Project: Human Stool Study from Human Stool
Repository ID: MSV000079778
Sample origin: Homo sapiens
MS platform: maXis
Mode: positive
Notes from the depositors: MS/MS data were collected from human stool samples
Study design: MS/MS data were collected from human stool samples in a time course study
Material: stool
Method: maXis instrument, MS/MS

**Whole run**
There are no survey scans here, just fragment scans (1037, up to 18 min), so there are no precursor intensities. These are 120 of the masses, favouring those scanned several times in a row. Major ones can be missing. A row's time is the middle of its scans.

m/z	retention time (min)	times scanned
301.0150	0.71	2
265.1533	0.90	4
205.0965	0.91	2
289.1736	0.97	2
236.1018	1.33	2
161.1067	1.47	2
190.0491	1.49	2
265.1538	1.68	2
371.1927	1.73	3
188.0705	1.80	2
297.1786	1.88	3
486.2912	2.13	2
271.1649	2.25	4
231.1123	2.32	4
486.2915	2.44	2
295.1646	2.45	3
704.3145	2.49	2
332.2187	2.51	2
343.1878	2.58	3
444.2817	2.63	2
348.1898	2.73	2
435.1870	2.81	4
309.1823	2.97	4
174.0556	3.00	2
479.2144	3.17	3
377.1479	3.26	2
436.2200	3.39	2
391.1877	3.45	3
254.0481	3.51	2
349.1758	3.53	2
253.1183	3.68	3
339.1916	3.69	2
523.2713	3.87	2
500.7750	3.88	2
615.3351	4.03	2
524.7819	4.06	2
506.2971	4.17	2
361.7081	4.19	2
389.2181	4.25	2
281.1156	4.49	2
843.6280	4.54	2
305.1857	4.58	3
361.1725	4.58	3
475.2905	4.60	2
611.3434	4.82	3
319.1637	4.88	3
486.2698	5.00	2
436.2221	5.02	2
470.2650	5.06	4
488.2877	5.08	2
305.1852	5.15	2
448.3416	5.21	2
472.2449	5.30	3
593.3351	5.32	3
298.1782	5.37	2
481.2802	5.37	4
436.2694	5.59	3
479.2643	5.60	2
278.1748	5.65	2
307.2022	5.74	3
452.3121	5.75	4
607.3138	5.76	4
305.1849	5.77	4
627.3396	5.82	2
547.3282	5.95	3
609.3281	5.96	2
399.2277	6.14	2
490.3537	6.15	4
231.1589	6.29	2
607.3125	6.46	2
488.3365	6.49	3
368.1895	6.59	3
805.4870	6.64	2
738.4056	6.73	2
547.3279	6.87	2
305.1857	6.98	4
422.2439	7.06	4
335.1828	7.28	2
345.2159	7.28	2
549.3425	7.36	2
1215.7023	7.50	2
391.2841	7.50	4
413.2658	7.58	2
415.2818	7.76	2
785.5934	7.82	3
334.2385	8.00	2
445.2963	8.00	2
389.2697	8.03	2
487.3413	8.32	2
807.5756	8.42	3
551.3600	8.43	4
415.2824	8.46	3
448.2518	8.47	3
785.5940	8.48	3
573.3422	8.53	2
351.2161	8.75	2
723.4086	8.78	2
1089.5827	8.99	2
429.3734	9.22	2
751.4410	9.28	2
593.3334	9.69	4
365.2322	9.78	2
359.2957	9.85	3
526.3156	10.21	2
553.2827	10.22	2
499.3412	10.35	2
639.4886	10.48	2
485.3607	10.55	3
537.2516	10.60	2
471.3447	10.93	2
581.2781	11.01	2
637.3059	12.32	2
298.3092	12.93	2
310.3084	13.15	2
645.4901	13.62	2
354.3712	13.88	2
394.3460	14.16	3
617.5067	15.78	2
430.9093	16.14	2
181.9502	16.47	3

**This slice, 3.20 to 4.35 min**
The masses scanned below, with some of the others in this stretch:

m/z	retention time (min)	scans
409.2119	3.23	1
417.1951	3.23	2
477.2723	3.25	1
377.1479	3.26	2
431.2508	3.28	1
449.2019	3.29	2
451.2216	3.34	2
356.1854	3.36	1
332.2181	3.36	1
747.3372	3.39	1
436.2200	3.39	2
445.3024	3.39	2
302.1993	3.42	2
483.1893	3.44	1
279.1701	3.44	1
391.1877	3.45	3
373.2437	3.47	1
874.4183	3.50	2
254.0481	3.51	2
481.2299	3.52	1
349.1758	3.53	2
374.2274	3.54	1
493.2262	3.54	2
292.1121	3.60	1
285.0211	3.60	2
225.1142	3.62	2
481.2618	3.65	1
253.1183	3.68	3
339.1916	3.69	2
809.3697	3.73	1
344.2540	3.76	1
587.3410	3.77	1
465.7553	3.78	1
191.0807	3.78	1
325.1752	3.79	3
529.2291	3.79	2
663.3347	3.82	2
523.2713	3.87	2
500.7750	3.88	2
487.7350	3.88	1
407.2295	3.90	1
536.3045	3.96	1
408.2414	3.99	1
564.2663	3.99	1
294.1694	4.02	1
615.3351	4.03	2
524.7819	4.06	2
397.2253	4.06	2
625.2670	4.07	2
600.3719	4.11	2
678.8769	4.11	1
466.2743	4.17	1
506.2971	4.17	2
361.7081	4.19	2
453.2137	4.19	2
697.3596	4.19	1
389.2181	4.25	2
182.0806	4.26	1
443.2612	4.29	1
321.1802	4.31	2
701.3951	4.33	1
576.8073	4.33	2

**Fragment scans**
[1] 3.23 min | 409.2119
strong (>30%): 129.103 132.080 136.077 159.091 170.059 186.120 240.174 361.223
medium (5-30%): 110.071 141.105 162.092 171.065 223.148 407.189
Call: Ranked ion formulas (unconfirmed): C24H29N2O4+ 0.41. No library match.

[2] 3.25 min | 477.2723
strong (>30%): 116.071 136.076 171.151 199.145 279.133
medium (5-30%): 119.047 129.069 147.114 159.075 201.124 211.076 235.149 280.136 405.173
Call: Likely formula C24H36N4O6 ([M+H]+, ion C24H37N4O6+). This scan alone may not settle the call. Estimated probability 0.82.
Possible structures for C24H36N4O6 [M+H]+ (probability): CC(C)C(N)C(=O)NC(C(=O)NC(Cc1ccc(O)cc1)C(=O)N1CCCC1C(=O)O)C(C)C (in silico), p=0.17; something else, p=0.83
Peaks: m/z 405.173 C19H25N4O6+ (C5H12 lost); m/z 279.133 C14H19N2O4+; m/z 235.149 C18H19+; m/z 211.076 C14H11O2+; m/z 201.124 C9H17N2O3+; m/z 199.145 C10H19N2O2+; m/z 171.151 C9H19N2O+; m/z 159.075 C6H11N2O3+; m/z 147.114 C6H15N2O2+; m/z 136.076 C8H10NO+; m/z 129.069 C10H9+; m/z 119.047 C3H7N2O3+; m/z 116.071 C5H10NO2+

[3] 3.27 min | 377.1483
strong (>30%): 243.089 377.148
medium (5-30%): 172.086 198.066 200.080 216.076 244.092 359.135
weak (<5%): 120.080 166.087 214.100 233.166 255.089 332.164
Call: [M+H]+ of C17H20N4O6: Riboflavin, Cc1cc2nc3c(=O)[nH]c(=O)nc-3n(CC(O)C(O)C(O)CO)c2cc1C. Estimated probability 0.92. Likely class: Pteridines and derivatives.
Possible structures for C17H20N4O6 [M+H]+ (probability): Riboflavin, Cc1cc2nc3c(=O)[nH]c(=O)nc-3n(CC(O)C(O)C(O)CO)c2cc1C, p=0.92; something else, p=0.08
Peaks: m/z 377.148 C17H21N4O6+ (precursor); m/z 359.135 C17H19N4O5+ (H2O lost); m/z 243.089 C12H11N4O2+ from *n1c2nc(=O)[nH]c(=O)c-2nc2cc(C)c(C)cc21; m/z 216.076 C11H10N3O2+; m/z 200.080 C11H10N3O+; m/z 198.066 C11H8N3O+; m/z 172.086 C10H10N3+

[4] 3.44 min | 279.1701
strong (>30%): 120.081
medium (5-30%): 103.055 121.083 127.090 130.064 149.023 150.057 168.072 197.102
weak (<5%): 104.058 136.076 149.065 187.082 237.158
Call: Likely formula C15H22N2O3 ([M+H]+, ion C15H23N2O3+). Estimated probability 0.94. Likely class: Carboxylic acids and derivatives.
Peaks: m/z 149.023 C8H5O3+; m/z 130.064 C9H8N+; m/z 120.081 C8H10N+; m/z 103.055 C8H7+

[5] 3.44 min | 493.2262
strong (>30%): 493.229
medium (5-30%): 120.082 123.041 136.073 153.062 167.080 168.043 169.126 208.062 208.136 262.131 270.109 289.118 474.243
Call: Ion C25H27F2N8O+; neutral C25H26F2N8O, RDBE 16; structure open.
Peaks: m/z 493.229 C25H27F2N8O+ (precursor); m/z 262.131 C17H16N3+; m/z 208.136 C7H16F2N5+; m/z 169.126 C5H15F2N4+

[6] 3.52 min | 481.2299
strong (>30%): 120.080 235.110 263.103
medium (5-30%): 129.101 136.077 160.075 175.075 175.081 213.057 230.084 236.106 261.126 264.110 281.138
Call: Likely formula C22H32N4O8 ([M+H]+, ion C22H33N4O8+). This scan alone may not settle the call. Estimated probability 0.83.
Possible structures for C22H32N4O8 [M+H]+ (probability): CCC(C)C(NC(=O)C(CO)NC(=O)C(Cc1ccccc1)NC(=O)C(N)CC(=O)O)C(=O)O, p=0.06; CC(C)CC(NC(=O)C(CC(=O)O)NC(=O)C(N)Cc1ccccc1)C(=O)NC(CO)C(=O)O (in silico), p=0.04; something else, p=0.90
Peaks: m/z 281.138 C15H21O5+; m/z 263.103 C13H15N2O4+; m/z 236.106 C16H14NO+; m/z 175.081 C5H11N4O3+; m/z 175.075 C11H11O2+; m/z 160.075 C10H10NO+; m/z 136.077 C8H10NO+; m/z 129.101 C6H13N2O+; m/z 120.080 C8H10N+

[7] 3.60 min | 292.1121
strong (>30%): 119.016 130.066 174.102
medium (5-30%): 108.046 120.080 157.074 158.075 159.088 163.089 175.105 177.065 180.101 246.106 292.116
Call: Tentative composition C14H18N3O2S+. Estimated probability 0.57.
Peaks: m/z 246.106 C13H16N3S+ (CH2O2 lost); m/z 180.101 C10H14NO2+; m/z 177.065 C9H9N2O2+; m/z 174.102 C10H12N3+; m/z 158.075 C6H12N3S+; m/z 157.074 C10H9N2+; m/z 130.066 C9H8N+; m/z 120.080 C8H10N+; m/z 119.016 C4H7O2S+

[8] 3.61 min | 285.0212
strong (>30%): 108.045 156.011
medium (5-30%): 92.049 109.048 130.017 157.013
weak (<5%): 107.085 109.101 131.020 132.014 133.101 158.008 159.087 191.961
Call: Likely Sulfachloropyridazine, Nc1ccc(S(=O)(=O)Nc2ccc(Cl)nn2)cc1 (C10H9ClN4O2S, [M+H]+). Estimated probability 0.89. Likely class: Benzene and substituted derivatives.
Possible structures for C10H9ClN4O2S [M+H]+ (probability): Sulfachloropyridazine, Nc1ccc(S(=O)(=O)Nc2ccc(Cl)nn2)cc1, p=0.89; Sulfaclozine, Nc1ccc(S(=O)(=O)Nc2cncc(Cl)n2)cc1, p=0.04; something else, p=0.07
Peaks: m/z 156.011 C6H6NO2S+ from *S(=O)(=O)c1ccc(N)cc1; m/z 130.017 C4H5ClN3+ from *Nc1ccc(Cl)nn1; m/z 108.045 C6H6NO+; m/z 92.049 C6H6N+ from *c1ccc(N)cc1

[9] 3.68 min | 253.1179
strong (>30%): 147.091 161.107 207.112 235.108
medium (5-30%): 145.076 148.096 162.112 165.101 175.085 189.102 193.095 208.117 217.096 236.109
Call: Likely formula C12H16N2O4 ([M+H]+, ion C12H17N2O4+). Estimated probability 0.99. Likely class: Diazines.
Possible structures for C12H16N2O4 [M+H]+ (probability): 3-ethyl-2,5-pyrazinedipropanoic acid, CCc1nc(CCC(=O)O)cnc1CCC(=O)O, p=0.43; Cc1nc(CCC(=O)O)c(C)nc1CCC(=O)O, p=0.11; O=C(O)CCCc1cnc(CCCC(=O)O)cn1 (in silico), p=0.03; something else, p=0.43
Peaks: m/z 235.108 C12H15N2O3+ (H2O lost); m/z 217.096 C12H13N2O2+ (2 H2O lost); m/z 207.112 C11H15N2O2+ (CH2O2 lost); m/z 193.095 C10H13N2O2+ (C2H4O2 lost); m/z 189.102 C11H13N2O+ (CH2O2 + H2O lost); m/z 175.085 C10H11N2O+ (C2H6O3 lost); m/z 165.101 C9H13N2O+ (C3H4O3 lost); m/z 161.107 C10H13N2+ (C2H4O4 lost); m/z 147.091 C9H11N2+; m/z 145.076 C9H9N2+

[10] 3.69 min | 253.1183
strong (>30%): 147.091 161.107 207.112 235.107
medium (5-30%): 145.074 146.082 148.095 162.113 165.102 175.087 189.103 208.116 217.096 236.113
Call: Likely formula C12H16N2O4 ([M+H]+, ion C12H17N2O4+). Estimated probability 0.99. Likely class: Diazines.
Possible structures for C12H16N2O4 [M+H]+ (probability): 3-ethyl-2,5-pyrazinedipropanoic acid, CCc1nc(CCC(=O)O)cnc1CCC(=O)O, p=0.43; Cc1nc(CCC(=O)O)c(C)nc1CCC(=O)O, p=0.11; O=C(O)CCCc1cnc(CCCC(=O)O)cn1 (in silico), p=0.03; something else, p=0.43
Peaks: m/z 235.107 C12H15N2O3+ (H2O lost); m/z 217.096 C12H13N2O2+ (2 H2O lost); m/z 207.112 C11H15N2O2+ (CH2O2 lost); m/z 189.103 C11H13N2O+ (CH2O2 + H2O lost); m/z 175.087 C10H11N2O+ (C2H6O3 lost); m/z 165.102 C9H13N2O+ (C3H4O3 lost); m/z 161.107 C10H13N2+ (C2H4O4 lost); m/z 147.091 C9H11N2+; m/z 146.082 C6H12NO3+; m/z 145.074 C9H9N2+

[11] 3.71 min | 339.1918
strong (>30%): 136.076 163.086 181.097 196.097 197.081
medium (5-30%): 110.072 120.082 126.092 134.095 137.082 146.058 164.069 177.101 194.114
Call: Ranked ion formulas (unconfirmed): C17H27N2O5+ 0.25. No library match.

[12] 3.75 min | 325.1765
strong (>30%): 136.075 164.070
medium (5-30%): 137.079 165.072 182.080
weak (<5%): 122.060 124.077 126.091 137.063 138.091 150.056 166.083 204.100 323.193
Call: Tentative composition C16H25N2O5+. This spectrum alone may not be enough to confirm it. Estimated probability 0.63.
Peaks: m/z 182.080 C9H12NO3+; m/z 164.070 C9H10NO2+; m/z 136.075 C8H10NO+; m/z 124.077 C7H10NO+

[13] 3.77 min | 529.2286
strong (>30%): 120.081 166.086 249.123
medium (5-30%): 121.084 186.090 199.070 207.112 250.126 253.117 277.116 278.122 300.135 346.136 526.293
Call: Likely formula C26H32N4O8 ([M+H]+, ion C26H33N4O8+). Estimated probability 0.96. Likely class: Polypeptides.
Possible structures for C26H32N4O8 [M+H]+ (probability): NC(Cc1ccccc1)C(=O)NC(CCC(=O)O)C(=O)NC(CO)C(=O)NC(Cc1ccccc1)C(=O)O (in silico), p=0.22; something else, p=0.78
Peaks: m/z 249.123 C13H17N2O3+; m/z 207.112 C11H15N2O2+; m/z 199.070 C8H11N2O4+; m/z 186.090 C12H12NO+; m/z 166.086 C9H12NO2+; m/z 120.081 C8H10N+

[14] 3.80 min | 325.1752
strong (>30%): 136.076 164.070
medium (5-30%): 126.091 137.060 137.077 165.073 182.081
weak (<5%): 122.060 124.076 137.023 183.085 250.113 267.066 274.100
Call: Tentative composition C16H25N2O5+. This spectrum alone may not be enough to confirm it. Estimated probability 0.65.
Peaks: m/z 182.081 C9H12NO3+; m/z 164.070 C9H10NO2+; m/z 137.060 C8H9O2+; m/z 136.076 C8H10NO+; m/z 126.091 C7H12NO+

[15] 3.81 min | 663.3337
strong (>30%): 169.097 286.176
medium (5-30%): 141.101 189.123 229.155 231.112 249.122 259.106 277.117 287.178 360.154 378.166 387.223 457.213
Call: Likely formula C31H46N6O10 ([M+H]+, ion C31H47N6O10+). Estimated probability 0.90. Likely class: Polypeptides.
Possible structures for C31H46N6O10 [M+H]+ (probability): CC(NC(=O)C1CCCN1C(=O)C(NC(=O)C(Cc1ccccc1)NC(=O)C(N)CCC(=O)O)C(C)O)C(=O)NC(C(=O)O)C(C)C (in silico), p=0.19; something else, p=0.81
Peaks: m/z 286.176 C13H24N3O4+; m/z 249.122 C13H17N2O3+; m/z 231.112 C13H15N2O2+; m/z 229.155 C11H21N2O3+; m/z 189.123 C8H17N2O3+; m/z 169.097 C8H13N2O2+; m/z 141.101 C7H13N2O+

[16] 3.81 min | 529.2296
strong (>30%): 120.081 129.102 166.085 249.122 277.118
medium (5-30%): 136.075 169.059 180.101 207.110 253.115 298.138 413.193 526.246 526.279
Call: Likely formula C26H32N4O8 ([M+H]+, ion C26H33N4O8+). Estimated probability 0.92. Likely class: Polypeptides. This scan alone may not settle the call.
Possible structures for C26H32N4O8 [M+H]+ (probability): NC(Cc1ccccc1)C(=O)NC(CCC(=O)O)C(=O)NC(CO)C(=O)NC(Cc1ccccc1)C(=O)O (in silico), p=0.19; something else, p=0.81
Peaks: m/z 298.138 C13H20N3O5+; m/z 277.118 C14H17N2O4+; m/z 253.115 C7H17N4O6+; m/z 249.122 C13H17N2O3+; m/z 180.101 C10H14NO2+; m/z 169.059 C7H9N2O3+; m/z 136.075 C8H10NO+; m/z 129.102 C6H13N2O+; m/z 120.081 C8H10N+

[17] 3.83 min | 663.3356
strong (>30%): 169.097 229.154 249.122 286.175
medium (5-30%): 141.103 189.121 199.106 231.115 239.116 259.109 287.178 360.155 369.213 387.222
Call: Likely formula C31H46N6O10 ([M+H]+, ion C31H47N6O10+). Estimated probability 0.88. Likely class: Polypeptides.
Possible structures for C31H46N6O10 [M+H]+ (probability): CC(NC(=O)C1CCCN1C(=O)C(NC(=O)C(Cc1ccccc1)NC(=O)C(N)CCC(=O)O)C(C)O)C(=O)NC(C(=O)O)C(C)C (in silico), p=0.19; something else, p=0.81
Peaks: m/z 286.175 C13H24N3O4+; m/z 249.122 C13H17N2O3+; m/z 229.154 C11H21N2O3+; m/z 169.097 C8H13N2O2+; m/z 141.103 C7H13N2O+

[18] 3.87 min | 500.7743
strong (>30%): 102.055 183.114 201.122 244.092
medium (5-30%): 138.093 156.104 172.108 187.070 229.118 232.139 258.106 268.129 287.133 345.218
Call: By mass alone: 102.055 C4H8NO2+. Formula: undetermined. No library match.

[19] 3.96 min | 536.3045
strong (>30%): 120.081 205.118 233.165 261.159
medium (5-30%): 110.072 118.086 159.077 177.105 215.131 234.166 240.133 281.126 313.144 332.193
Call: By mass alone: 118.086 C5H12NO2+. Formula: undetermined. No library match.

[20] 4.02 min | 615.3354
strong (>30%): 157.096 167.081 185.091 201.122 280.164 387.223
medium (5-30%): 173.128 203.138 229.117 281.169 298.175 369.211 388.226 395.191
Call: Likely formula C27H46N6O10 ([M+H]+, ion C27H47N6O10+). Estimated probability 0.98. Likely class: Polypeptides.
Peaks: m/z 203.138 C9H19N2O3+; m/z 201.122 C9H17N2O3+; m/z 185.091 C8H13N2O3+; m/z 173.128 C8H17N2O2+; m/z 167.081 C8H11N2O2+; m/z 157.096 C7H13N2O2+

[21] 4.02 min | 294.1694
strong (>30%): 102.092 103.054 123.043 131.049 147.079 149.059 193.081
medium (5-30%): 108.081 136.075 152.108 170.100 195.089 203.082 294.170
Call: Tentative composition C16H24NO4+. Estimated probability 0.55.
Peaks: m/z 294.170 C16H24NO4+ (precursor); m/z 152.108 C9H14NO+; m/z 149.059 C9H9O2+; m/z 147.079 C10H11O+; m/z 136.075 C8H10NO+; m/z 131.049 C9H7O+; m/z 123.043 C7H7O2+; m/z 108.081 C7H10N+; m/z 103.054 C8H7+; m/z 102.092 C5H12NO+

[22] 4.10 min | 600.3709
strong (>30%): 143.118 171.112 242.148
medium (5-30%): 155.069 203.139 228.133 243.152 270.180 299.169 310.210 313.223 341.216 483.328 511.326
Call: Likely formula C27H49N7O8 ([M+H]+, ion C27H50N7O8+). Estimated probability 0.91.
Peaks: m/z 511.326 C24H43N6O6+ (C3H7NO2 lost); m/z 483.328 C23H43N6O5+; m/z 313.223 C15H29N4O3+; m/z 270.180 C13H24N3O3+; m/z 242.148 C11H20N3O3+; m/z 228.133 C10H18N3O3+; m/z 203.139 C9H19N2O3+; m/z 171.112 C8H15N2O2+; m/z 143.118 C7H15N2O+

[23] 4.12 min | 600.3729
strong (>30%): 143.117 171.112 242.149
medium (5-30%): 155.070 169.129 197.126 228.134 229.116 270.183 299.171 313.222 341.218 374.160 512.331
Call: Likely formula C27H49N7O8 ([M+H]+, ion C27H50N7O8+). This scan alone may not settle the call. Estimated probability 0.92.
Peaks: m/z 242.149 C11H20N3O3+; m/z 228.134 C10H18N3O3+; m/z 197.126 C5H17N4O4+; m/z 171.112 C8H15N2O2+; m/z 155.070 C8H11O3+; m/z 143.117 C7H15N2O+

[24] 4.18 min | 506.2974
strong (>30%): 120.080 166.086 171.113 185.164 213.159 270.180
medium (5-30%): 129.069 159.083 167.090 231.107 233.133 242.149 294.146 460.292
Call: Tentative composition C25H40N5O6+. Estimated probability 0.68.
Peaks: m/z 460.292 C24H38N5O4+ (CH2O2 lost); m/z 294.146 C14H20N3O4+; m/z 242.149 C11H20N3O3+; m/z 233.133 C18H17+; m/z 231.107 C8H15N4O4+; m/z 213.159 C11H21N2O2+; m/z 185.164 C10H21N2O+; m/z 171.113 C8H15N2O2+; m/z 166.086 C9H12NO2+; m/z 129.069 C10H9+; m/z 120.080 C8H10N+

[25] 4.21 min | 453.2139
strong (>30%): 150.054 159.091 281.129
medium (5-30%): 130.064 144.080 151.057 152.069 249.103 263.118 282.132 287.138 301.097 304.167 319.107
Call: Likely formula C24H28N4O5 ([M+H]+, ion C24H29N4O5+). Estimated probability 0.73.
Peaks: m/z 287.138 C16H19N2O3+; m/z 281.129 C17H17N2O2+; m/z 263.118 C17H15N2O+; m/z 249.103 C16H13N2O+; m/z 159.091 C10H11N2+; m/z 150.054 C8H8NO2+; m/z 144.080 C10H10N+; m/z 130.064 C9H8N+

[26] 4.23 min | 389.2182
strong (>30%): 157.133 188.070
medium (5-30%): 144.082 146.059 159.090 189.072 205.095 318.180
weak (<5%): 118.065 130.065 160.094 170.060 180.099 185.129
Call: [M+H]+ of C20H28N4O4; a weak lead is CC(C)CC(NC(=O)C(C)N)C(=O)NC(Cc1c[nH]c2ccccc12)C(=O)O or something close to it. Estimated probability 0.52. Likely class: Polypeptides.
Possible structures for C20H28N4O4 [M+H]+ (probability): CC(C)CC(NC(=O)C(C)N)C(=O)NC(Cc1c[nH]c2ccccc12)C(=O)O, p=0.31; CCC(C)C(NC(=O)C(C)N)C(=O)NC(Cc1c[nH]c2ccccc12)C(=O)O, p=0.04; something else, p=0.65
Peaks: m/z 318.180 C17H24N3O3+ (C3H5NO lost); m/z 188.070 C11H10NO2+; m/z 180.099 C5H14N3O4+; m/z 159.090 C10H11N2+; m/z 157.133 C8H17N2O+; m/z 146.059 C9H8NO+; m/z 144.082 C10H10N+; m/z 130.065 C9H8N+

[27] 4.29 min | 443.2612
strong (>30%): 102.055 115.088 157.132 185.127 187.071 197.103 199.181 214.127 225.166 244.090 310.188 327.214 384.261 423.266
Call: By mass alone: 115.088 C5H11N2O+, 102.055 C4H8NO2+. Formula: undetermined. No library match.

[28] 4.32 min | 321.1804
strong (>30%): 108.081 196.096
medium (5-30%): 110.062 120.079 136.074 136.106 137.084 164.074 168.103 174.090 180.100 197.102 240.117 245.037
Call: Ranked ion formulas (unconfirmed): C17H25N2O4+ 0.27. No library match.

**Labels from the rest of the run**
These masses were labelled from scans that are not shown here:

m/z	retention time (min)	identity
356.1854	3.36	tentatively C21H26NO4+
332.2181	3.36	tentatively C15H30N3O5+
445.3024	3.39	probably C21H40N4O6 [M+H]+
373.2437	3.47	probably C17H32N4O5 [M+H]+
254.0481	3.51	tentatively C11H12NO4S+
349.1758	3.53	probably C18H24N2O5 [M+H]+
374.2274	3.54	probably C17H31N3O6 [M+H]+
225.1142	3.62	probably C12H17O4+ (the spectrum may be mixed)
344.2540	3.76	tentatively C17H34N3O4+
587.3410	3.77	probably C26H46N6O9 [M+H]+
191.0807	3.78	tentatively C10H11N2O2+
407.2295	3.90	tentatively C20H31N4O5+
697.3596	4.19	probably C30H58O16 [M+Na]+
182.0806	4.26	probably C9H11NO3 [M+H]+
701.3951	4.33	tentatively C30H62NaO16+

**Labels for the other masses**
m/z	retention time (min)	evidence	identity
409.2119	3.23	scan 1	unknown
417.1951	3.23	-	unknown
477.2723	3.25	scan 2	probably C24H36N4O6 [M+H]+
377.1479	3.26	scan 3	Riboflavin, C17H20N4O6 [M+H]+
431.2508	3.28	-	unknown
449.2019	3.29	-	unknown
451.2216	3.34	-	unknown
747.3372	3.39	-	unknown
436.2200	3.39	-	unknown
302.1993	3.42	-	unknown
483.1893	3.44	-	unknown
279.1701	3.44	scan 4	probably C15H22N2O3 [M+H]+
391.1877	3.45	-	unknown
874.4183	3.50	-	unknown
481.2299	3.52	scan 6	probably C22H32N4O8 [M+H]+
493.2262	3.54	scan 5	C25H27F2N8O+
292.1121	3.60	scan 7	tentatively C14H18N3O2S+
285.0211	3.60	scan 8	likely Sulfachloropyridazine, C10H9ClN4O2S [M+H]+, often an added standard
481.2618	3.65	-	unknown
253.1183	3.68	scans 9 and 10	probably C12H16N2O4 [M+H]+
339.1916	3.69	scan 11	unknown
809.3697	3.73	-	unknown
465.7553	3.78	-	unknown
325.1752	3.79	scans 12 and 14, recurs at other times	tentatively C16H25N2O5+ (perhaps background, or a peak's tail)
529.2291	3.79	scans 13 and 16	probably C26H32N4O8 [M+H]+
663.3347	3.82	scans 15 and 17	probably C31H46N6O10 [M+H]+
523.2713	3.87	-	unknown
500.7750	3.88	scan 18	unknown
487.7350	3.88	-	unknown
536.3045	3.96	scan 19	unknown
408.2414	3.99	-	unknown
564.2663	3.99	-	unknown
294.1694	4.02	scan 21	tentatively C16H24NO4+
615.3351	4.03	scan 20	probably C27H46N6O10 [M+H]+
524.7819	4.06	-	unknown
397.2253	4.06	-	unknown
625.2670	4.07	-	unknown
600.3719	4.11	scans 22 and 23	probably C27H49N7O8 [M+H]+
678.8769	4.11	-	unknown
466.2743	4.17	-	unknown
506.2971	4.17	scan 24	tentatively C25H40N5O6+
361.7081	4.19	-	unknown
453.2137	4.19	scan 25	probably C24H28N4O5 [M+H]+
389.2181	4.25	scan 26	tentatively CC(C)CC(NC(=O)C(C)N)C(=O)NC(Cc1c[nH]c2ccccc12)C(=O)O or an isomer, C20H28N4O4 [M+H]+
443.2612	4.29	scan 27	unknown
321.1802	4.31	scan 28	unknown
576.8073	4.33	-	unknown